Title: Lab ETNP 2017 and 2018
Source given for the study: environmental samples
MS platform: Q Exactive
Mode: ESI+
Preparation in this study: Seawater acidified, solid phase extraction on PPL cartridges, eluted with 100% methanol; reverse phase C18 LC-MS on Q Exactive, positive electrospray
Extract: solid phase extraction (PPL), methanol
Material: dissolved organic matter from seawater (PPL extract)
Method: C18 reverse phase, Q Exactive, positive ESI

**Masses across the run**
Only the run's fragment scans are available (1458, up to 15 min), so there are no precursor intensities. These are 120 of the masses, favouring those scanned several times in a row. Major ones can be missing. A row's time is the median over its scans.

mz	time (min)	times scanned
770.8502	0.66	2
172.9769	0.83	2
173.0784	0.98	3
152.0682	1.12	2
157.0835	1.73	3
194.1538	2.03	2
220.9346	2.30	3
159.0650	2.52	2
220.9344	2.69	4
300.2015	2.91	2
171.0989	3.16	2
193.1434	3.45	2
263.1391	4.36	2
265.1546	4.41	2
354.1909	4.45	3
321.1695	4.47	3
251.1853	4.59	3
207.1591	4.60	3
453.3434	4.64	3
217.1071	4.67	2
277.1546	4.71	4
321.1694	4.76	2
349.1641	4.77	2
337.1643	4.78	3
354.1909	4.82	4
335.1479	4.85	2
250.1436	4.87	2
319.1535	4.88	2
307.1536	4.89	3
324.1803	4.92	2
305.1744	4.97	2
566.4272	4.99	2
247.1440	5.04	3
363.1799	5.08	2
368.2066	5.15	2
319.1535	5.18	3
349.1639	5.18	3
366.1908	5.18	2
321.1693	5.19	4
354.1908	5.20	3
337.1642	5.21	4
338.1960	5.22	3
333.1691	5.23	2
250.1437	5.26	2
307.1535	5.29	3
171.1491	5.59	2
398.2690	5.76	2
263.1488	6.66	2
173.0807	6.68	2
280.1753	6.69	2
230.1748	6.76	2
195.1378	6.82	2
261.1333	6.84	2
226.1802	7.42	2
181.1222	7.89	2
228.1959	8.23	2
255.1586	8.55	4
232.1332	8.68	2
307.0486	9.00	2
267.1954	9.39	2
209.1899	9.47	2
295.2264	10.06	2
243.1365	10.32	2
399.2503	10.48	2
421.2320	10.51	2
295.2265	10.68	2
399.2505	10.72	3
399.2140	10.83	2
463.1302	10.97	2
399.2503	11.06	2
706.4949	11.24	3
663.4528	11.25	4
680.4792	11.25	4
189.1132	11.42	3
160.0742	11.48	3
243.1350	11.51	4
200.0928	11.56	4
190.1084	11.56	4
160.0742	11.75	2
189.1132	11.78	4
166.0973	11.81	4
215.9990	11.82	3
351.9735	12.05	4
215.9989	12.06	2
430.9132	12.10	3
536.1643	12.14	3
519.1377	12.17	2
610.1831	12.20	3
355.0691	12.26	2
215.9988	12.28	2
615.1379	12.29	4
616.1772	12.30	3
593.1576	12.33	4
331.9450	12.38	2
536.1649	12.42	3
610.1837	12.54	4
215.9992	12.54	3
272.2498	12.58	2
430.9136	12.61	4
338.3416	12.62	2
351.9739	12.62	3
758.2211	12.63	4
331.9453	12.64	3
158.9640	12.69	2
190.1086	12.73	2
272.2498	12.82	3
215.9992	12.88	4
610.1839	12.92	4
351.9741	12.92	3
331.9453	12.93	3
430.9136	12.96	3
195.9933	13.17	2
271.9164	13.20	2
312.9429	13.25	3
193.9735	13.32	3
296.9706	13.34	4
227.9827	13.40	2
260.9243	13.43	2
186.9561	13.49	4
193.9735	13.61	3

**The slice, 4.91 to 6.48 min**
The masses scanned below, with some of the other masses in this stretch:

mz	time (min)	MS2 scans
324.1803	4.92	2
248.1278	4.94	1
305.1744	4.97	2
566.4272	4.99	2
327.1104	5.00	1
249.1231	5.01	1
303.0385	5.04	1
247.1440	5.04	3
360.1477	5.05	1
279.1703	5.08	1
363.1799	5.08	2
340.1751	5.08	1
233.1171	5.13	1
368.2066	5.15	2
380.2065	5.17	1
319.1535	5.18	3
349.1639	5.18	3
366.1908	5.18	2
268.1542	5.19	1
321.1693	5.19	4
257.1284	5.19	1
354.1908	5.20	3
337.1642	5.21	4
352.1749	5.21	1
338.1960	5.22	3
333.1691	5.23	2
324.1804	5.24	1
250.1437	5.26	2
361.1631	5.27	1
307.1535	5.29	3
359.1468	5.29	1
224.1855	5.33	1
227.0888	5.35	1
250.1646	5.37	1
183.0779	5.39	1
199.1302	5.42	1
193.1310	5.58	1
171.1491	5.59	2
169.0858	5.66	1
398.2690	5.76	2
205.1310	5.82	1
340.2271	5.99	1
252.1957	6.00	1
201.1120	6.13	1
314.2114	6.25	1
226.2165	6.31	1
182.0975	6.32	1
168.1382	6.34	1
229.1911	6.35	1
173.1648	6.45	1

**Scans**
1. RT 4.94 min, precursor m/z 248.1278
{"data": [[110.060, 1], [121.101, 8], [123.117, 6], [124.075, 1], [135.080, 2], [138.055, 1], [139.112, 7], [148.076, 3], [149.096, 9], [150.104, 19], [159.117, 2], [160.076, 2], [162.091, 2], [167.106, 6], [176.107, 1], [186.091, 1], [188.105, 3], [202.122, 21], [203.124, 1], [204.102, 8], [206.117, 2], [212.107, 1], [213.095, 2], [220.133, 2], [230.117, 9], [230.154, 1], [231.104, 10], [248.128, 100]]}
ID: C14H18NO3+; most likely C14H17NO3 as [M+H]+. No structure assigned. Estimated probability 0.83.
Annotated peaks: 110.060 C6H8NO+; 121.101 C9H13+; 123.117 C9H15+; 124.075 C7H10NO+; 135.080 C9H11O+; 138.055 C7H8NO2+; 139.112 C9H15O+; 148.076 C9H10NO+; 149.096 C10H13O+ loss of C4H5NO2; 150.104 C10H14O+•; 159.117 C12H15+ loss of C2H3NO3; 160.076 C10H10NO+ loss of C4H8O2; 162.091 C10H12NO+ loss of C4H6O2; 167.106 C10H15O2+ loss of C4H3NO; 176.107 C11H14NO+ loss of C3H4O2; 186.091 C12H12NO+ loss of C2H6O2; 202.122 C13H16NO+ loss of CH2O2; 204.102 C12H14NO2+ loss of C2H4O; 206.117 C12H16NO2+ loss of C2H2O; 212.107 C14H14NO+ loss of 2 H2O; 220.133 C13H18NO2+ loss of CO; 230.117 C14H16NO2+ loss of H2O; 248.128 precursor

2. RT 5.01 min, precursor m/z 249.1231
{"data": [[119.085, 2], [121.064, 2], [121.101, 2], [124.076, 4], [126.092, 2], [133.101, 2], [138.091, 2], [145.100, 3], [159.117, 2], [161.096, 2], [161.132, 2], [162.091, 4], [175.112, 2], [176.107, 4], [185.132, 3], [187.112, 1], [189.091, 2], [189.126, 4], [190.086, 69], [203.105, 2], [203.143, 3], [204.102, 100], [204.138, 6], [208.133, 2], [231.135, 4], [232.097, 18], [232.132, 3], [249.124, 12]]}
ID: C13H17N2O3+; most likely C13H16N2O3 as [M+H]+. No structure assigned. Estimated probability 0.91.
Annotated peaks: 124.076 C7H10NO+; 190.086 C11H12NO2+ loss of C2H5NO; 204.102 C12H14NO2+ loss of CH3NO; 232.097 C13H14NO3+ loss of NH3; 249.124 precursor
Chance of each structure for C13H16N2O3 [M+H]+: 2-(5-methoxy-1,3-dimethyl-2-oxoindol-3-yl)acetamide, COc1ccc2c(c1)C(C)(CC(N)=O)C(=O)N2C (0.30); none of these (0.70)

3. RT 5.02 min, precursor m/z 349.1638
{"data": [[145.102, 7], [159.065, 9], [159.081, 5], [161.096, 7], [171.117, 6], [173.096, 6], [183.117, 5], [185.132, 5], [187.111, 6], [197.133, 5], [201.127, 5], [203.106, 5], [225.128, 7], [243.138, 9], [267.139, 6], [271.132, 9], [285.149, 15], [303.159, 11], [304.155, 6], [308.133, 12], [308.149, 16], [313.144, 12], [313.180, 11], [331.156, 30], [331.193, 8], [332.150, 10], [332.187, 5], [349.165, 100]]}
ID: Ion formula C19H25O6+; adduct and structure open. Estimated probability 0.97.
Annotated peaks: 145.102 C11H13+; 159.065 C7H11O4+; 159.081 C11H11O+; 161.096 C11H13O+; 171.117 C13H15+; 173.096 C12H13O+; 183.117 C14H15+; 185.132 C14H17+; 187.111 C13H15O+; 197.133 C15H17+; 201.127 C14H17O+; 203.106 C13H15O2+; 225.128 C16H17O+; 243.138 C16H19O2+; 267.139 C18H19O2+; 271.132 C17H19O3+ loss of C2H6O3; 285.149 C18H21O3+ loss of CH2O2 + H2O; 303.159 C18H23O4+ loss of CH2O2; 313.144 C19H21O4+ loss of 2 H2O; 331.156 C19H23O5+ loss of H2O; 349.165 precursor

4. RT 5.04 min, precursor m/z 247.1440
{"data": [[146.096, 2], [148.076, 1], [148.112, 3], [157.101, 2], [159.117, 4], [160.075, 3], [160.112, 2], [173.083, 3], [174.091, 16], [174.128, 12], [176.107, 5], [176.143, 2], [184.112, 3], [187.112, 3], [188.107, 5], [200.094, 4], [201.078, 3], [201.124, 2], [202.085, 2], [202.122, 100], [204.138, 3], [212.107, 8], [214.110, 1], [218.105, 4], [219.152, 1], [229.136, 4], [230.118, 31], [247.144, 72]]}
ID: Ion formula C14H19N2O2+; adduct and structure open. Estimated probability 1.00.
Annotated peaks: 174.091 C11H12NO+ loss of C3H7NO; 174.128 C12H16N+ loss of C2H3NO2; 176.107 C11H14NO+ loss of C3H5NO; 188.107 C12H14NO+ loss of C2H5NO; 202.122 C13H16NO+ loss of CH3NO; 212.107 C14H14NO+ loss of H2O + NH3; 230.118 C14H16NO2+ loss of NH3; 247.144 precursor

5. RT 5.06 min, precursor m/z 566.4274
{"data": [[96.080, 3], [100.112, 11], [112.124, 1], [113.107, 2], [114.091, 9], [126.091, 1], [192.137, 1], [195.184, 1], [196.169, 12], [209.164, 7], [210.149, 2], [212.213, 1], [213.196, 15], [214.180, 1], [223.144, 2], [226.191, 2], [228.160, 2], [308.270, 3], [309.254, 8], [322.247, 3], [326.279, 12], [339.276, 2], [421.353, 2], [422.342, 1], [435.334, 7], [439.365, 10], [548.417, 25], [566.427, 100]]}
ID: C30H56N5O5+; most likely C30H55N5O5 as [M+H]+. No structure assigned. Estimated probability 0.95. Likely class: Lactams.
Annotated peaks: 96.080 C6H10N+; 100.112 C6H14N+; 113.107 C6H13N2+; 114.091 C6H12NO+; 126.091 C7H12NO+; 196.169 C12H22NO+; 209.164 C12H21N2O+; 210.149 C12H20NO2+; 212.213 C12H26N3+; 213.196 C12H25N2O+; 214.180 C12H24NO2+; 223.144 C12H19N2O2+; 226.191 C12H24N3O+; 228.160 C12H22NO3+; 308.270 C18H34N3O+; 309.254 C18H33N2O2+; 326.279 C18H36N3O2+; 339.276 C18H35N4O2+; 421.353 C24H45N4O2+; 435.334 C24H43N4O3+; 439.365 C24H47N4O3+; 548.417 C30H54N5O4+ loss of H2O; 566.427 precursor

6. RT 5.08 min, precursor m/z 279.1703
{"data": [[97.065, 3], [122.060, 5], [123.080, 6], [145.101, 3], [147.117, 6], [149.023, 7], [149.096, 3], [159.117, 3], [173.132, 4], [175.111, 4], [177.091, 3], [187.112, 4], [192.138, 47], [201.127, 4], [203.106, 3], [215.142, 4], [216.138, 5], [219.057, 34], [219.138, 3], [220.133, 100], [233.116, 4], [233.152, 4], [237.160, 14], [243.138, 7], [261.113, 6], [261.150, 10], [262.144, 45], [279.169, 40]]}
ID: Ion formula C15H23N2O3+; adduct and structure open. Estimated probability 0.98.
Annotated peaks: 122.060 C7H8NO+; 123.080 C8H11O+; 147.117 C11H15+; 149.023 C8H5O3+; 173.132 C13H17+; 192.138 C12H18NO+ loss of C3H5NO2; 216.138 C14H18NO+ loss of CH5NO2; 220.133 C13H18NO2+ loss of C2H5NO; 237.160 C13H21N2O2+ loss of C2H2O; 262.144 C15H20NO3+ loss of NH3; 279.169 precursor

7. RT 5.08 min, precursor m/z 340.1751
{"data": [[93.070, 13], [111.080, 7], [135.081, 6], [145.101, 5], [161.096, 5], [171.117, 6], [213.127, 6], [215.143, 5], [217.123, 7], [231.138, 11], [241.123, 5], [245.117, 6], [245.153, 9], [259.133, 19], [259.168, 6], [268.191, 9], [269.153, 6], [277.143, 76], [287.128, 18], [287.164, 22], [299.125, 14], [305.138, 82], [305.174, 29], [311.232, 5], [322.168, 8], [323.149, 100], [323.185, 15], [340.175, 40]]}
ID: C17H26NO6+; most likely C17H22O6 as [M+NH4]+. No structure assigned. Estimated probability 0.96.
Annotated peaks: 93.070 C7H9+; 111.080 C7H11O+; 135.081 C9H11O+; 145.101 C11H13+; 161.096 C11H13O+; 171.117 C13H15+; 213.127 C15H17O+; 215.143 C15H19O+; 217.123 C14H17O2+; 231.138 C15H19O2+; 241.123 C16H17O2+; 245.117 C15H17O3+; 245.153 C16H21O2+ loss of CH5NO4; 259.133 C16H19O3+; 268.191 C15H26NO3+ loss of C2O3; 277.143 C16H21O4+ loss of CH5NO2; 287.128 C17H19O4+ loss of 2 H2O + NH3; 305.138 C17H21O5+ loss of H2O + NH3; 323.149 C17H23O6+ loss of NH3; 340.175 precursor

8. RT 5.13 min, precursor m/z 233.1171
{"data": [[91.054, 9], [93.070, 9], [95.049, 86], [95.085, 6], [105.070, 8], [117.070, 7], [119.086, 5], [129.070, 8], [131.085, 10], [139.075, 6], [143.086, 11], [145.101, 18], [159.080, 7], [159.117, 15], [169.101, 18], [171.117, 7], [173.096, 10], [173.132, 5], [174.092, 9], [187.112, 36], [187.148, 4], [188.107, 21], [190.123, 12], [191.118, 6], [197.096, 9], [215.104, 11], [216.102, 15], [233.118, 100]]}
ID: Ion formula C14H17O3+; adduct and structure open. Estimated probability 1.00.
Annotated peaks: 91.054 C7H7+; 93.070 C7H9+; 95.049 C6H7O+; 95.085 C7H11+; 105.070 C8H9+; 117.070 C9H9+; 119.086 C9H11+; 129.070 C10H9+; 131.085 C10H11+; 139.075 C8H11O2+ loss of C6H6O; 143.086 C11H11+ loss of C3H6O3; 145.101 C11H13+ loss of C3H4O3; 159.080 C11H11O+ loss of C3H6O2; 159.117 C12H15+ loss of C2H2O3; 169.101 C13H13+ loss of CH2O2 + H2O; 171.117 C13H15+ loss of CH2O3; 173.096 C12H13O+ loss of C2H4O2; 187.112 C13H15O+ loss of CH2O2; 197.096 C14H13O+ loss of 2 H2O; 233.118 precursor

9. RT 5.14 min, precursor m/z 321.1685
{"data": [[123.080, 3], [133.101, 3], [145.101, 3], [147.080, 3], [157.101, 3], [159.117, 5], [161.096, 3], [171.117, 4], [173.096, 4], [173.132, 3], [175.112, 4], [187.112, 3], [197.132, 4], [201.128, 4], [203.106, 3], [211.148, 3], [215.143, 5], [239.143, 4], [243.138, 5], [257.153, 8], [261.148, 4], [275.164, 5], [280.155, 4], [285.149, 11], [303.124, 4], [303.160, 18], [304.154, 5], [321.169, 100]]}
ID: Ion formula C18H25O5+; adduct and structure open. Estimated probability 1.00.
Annotated peaks: 123.080 C8H11O+; 133.101 C10H13+; 145.101 C11H13+; 147.080 C10H11O+; 157.101 C12H13+; 159.117 C12H15+; 161.096 C11H13O+; 171.117 C13H15+; 173.096 C12H13O+; 173.132 C13H17+; 175.112 C12H15O+; 187.112 C13H15O+; 197.132 C15H17+; 201.128 C14H17O+; 203.106 C13H15O2+; 211.148 C16H19+; 215.143 C15H19O+; 239.143 C17H19O+; 243.138 C16H19O2+ loss of C2H6O3; 257.153 C17H21O2+ loss of CH2O2 + H2O; 261.148 C16H21O3+ loss of C2H4O2; 275.164 C17H23O3+ loss of CH2O2; 285.149 C18H21O3+ loss of 2 H2O; 303.160 C18H23O4+ loss of H2O; 321.169 precursor

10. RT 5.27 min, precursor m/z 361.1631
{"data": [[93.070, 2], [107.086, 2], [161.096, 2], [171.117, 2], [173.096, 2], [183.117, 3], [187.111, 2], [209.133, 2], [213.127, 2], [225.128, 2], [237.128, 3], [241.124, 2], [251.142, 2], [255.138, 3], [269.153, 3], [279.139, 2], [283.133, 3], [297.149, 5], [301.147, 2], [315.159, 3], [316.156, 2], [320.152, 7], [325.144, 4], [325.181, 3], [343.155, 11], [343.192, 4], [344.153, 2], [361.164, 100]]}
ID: C20H25O6+; most likely C20H24O6 as [M+H]+. No structure assigned. Estimated probability 0.73.
Annotated peaks: 93.070 C7H9+; 107.086 C8H11+; 161.096 C11H13O+; 171.117 C13H15+; 173.096 C12H13O+; 183.117 C14H15+; 187.111 C13H15O+; 209.133 C16H17+; 213.127 C15H17O+; 225.128 C16H17O+; 237.128 C17H17O+; 251.142 C18H19O+; 255.138 C17H19O2+; 269.153 C18H21O2+ loss of C2H4O4; 279.139 C19H19O2+; 283.133 C18H19O3+ loss of C2H6O3; 297.149 C19H21O3+ loss of CH2O2 + H2O; 315.159 C19H23O4+ loss of CH2O2; 325.144 C20H21O4+ loss of 2 H2O; 343.155 C20H23O5+ loss of H2O; 361.164 precursor

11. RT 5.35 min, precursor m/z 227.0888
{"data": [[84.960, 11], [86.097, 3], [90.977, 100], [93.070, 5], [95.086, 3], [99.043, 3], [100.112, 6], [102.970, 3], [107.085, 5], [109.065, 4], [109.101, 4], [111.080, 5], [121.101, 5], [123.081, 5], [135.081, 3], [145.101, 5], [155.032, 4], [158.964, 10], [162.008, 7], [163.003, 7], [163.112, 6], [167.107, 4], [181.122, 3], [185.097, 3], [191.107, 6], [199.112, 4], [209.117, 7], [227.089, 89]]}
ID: Unknown.

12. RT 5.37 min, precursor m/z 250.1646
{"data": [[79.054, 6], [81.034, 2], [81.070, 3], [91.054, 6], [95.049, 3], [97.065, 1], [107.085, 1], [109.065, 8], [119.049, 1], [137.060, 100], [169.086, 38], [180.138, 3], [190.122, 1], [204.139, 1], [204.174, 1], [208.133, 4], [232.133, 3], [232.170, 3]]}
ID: Tentative formulas, best first: C11H24NO5+ 0.84. Under C11H24NO5+: assigned product ions: 169.086 C9H13O3+, 137.060 C8H9O2+, 109.065 C7H9O+, 91.054 C7H7+, 79.054 C6H7+.

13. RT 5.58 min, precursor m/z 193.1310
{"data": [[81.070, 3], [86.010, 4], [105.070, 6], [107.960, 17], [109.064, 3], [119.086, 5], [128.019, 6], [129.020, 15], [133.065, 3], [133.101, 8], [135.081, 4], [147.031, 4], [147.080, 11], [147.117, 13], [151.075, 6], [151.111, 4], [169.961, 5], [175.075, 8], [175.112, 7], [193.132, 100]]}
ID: Ion formula probably C9H18N2NaO+. This ion alone may not settle the call.

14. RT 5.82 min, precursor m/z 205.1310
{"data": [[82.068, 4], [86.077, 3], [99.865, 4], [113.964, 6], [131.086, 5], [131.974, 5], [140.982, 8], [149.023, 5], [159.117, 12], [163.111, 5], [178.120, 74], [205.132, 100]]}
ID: Ion formula probably C10H18N2NaO+. This scan alone may not settle the call. Estimated probability 0.84.
Annotated peaks: 131.086 C10H11+; 178.120 C9H17NNaO+ loss of HCN; 205.132 precursor

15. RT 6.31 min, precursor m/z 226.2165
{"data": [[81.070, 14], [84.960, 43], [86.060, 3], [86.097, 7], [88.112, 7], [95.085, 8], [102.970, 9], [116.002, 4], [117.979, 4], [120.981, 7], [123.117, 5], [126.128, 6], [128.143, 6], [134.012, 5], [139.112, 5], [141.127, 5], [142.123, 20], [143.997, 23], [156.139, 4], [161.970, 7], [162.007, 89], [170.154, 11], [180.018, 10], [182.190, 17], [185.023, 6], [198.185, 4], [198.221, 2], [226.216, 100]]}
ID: Ion formula probably C14H28NO+. This ion alone may not settle the call. Some main peaks are unassigned, so the spectrum may be mixed.

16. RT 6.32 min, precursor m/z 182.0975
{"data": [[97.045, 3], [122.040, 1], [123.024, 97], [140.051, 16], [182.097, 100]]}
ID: C10H13FNO+; most likely C10H12FNO as [M+H]+. No structure assigned. Estimated probability 0.97. Likely class: Benzene and substituted derivatives.
Annotated peaks: 123.024 C7H4FO+ loss of C3H9N; 140.051 C7H7FNO+ loss of C3H6; 182.097 precursor

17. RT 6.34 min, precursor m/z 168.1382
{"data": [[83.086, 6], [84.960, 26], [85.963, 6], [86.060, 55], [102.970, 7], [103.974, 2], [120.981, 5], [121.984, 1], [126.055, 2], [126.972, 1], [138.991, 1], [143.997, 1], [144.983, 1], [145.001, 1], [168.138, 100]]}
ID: C10H18NO+; most likely C10H17NO as [M+H]+. No structure assigned. Estimated probability 0.74.
Annotated peaks: 83.086 C6H11+ loss of C4H7NO; 86.060 C4H8NO+ loss of C6H10; 168.138 precursor
Chance of each structure for C10H17NO [M+H]+: 1-Cyclohexylpyrrolidin-2-one, O=C1CCCN1C1CCCCC1 (0.12); none of these (0.88)

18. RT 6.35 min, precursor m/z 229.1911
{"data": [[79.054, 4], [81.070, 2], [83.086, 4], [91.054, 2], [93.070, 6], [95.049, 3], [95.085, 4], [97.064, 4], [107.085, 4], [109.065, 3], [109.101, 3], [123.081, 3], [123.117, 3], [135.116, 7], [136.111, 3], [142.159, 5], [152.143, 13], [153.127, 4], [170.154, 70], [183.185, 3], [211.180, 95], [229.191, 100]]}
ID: C12H25N2O2+; most likely C12H24N2O2 as [M+H]+. No structure assigned. Estimated probability 0.74.
Annotated peaks: 83.086 C6H11+; 93.070 C7H9+; 97.064 C6H9O+; 135.116 C10H15+; 142.159 C9H20N+ loss of C3H5NO2; 152.143 C10H18N+ loss of C2H7NO2; 153.127 C10H17O+ loss of C2H8N2O; 170.154 C10H20NO+ loss of C2H5NO; 211.180 C12H23N2O+ loss of H2O; 229.191 precursor

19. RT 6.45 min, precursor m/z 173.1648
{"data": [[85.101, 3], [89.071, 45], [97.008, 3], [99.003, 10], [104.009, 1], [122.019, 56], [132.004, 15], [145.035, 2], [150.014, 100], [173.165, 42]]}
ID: C9H21N2O+; most likely C9H20N2O as [M+H]+. No structure assigned. Some main peaks are unassigned, so the spectrum may be mixed.

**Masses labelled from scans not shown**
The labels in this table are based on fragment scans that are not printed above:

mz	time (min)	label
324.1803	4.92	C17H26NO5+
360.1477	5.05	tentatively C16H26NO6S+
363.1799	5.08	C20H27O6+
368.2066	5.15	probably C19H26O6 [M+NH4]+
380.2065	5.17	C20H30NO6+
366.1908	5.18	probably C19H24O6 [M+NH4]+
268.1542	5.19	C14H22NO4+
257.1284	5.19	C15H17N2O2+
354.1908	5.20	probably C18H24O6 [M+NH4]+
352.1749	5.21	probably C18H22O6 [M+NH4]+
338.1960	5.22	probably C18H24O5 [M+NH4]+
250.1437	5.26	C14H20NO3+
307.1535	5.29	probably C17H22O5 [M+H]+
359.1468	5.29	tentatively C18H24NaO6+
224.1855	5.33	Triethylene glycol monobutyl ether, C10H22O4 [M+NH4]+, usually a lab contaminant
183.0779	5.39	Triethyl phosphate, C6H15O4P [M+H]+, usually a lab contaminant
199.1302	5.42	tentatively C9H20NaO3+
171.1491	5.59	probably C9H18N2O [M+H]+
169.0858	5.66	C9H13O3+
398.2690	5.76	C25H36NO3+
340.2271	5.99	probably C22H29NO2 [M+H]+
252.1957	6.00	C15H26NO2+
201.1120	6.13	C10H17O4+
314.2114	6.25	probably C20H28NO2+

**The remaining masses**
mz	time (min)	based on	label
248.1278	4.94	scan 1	probably C14H17NO3 [M+H]+
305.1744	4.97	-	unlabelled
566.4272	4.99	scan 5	probably C30H55N5O5 [M+H]+
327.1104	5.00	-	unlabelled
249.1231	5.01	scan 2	probably C13H16N2O3 [M+H]+
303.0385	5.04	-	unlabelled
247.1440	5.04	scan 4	C14H19N2O2+
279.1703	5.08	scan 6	C15H23N2O3+
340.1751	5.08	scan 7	probably C17H22O6 [M+NH4]+
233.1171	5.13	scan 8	C14H17O3+
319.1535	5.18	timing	probably [M+H-H2O]+ of the molecule that gives 354.1908 (C18H24O6)
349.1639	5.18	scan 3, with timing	probably [M+H]+ of the molecule that gives 366.1908 (C19H24O6)
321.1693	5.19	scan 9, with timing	probably [M+H]+ of the molecule that gives 338.1960 (C18H24O5)
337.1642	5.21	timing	probably [M+H]+ of the molecule that gives 354.1908 (C18H24O6)
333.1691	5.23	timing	probably [M+H-H2O]+ of the molecule that gives 368.2066 (C19H26O6)
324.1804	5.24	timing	probably [M+NH4]+ of the molecule that gives 307.1535 (C17H22O5)
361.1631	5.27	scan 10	probably C20H24O6 [M+H]+
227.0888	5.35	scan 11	unlabelled
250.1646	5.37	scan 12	unlabelled
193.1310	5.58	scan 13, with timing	probably [M+Na]+ of the molecule that gives 171.1491 (C9H18N2O)
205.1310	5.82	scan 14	tentatively C10H18N2NaO+
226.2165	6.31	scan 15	tentatively C14H28NO+ (the spectrum may be mixed)
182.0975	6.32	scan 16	probably C10H12FNO [M+H]+
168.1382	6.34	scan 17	probably C10H17NO [M+H]+
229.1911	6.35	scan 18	probably C12H24N2O2 [M+H]+
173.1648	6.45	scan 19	probably C9H20N2O [M+H]+ (the spectrum may be mixed)

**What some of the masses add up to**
- At 5.15 min, 2 masses probably come from one molecule, C19H26O6: 368.2066 [M+NH4]+ and 333.1691 [M+H-H2O]+.
- At 5.18 min, 2 masses probably come from one molecule, C19H24O6: 366.1908 [M+NH4]+ and 349.1639 [M+H]+.
- At 5.20 min, 3 masses probably come from one molecule, C18H24O6: 354.1908 [M+NH4]+, 337.1642 [M+H]+ and 319.1535 [M+H-H2O]+.
- At 5.22 min, 2 masses probably come from one molecule, C18H24O5: 338.1960 [M+NH4]+ and 321.1693 [M+H]+.
- At 5.29 min, 2 masses probably come from one molecule, C17H22O5: 307.1535 [M+H]+ and 324.1804 [M+NH4]+.
- At 5.59 min, 2 masses probably come from one molecule, C9H18N2O: 171.1491 [M+H]+ and 193.1310 [M+Na]+.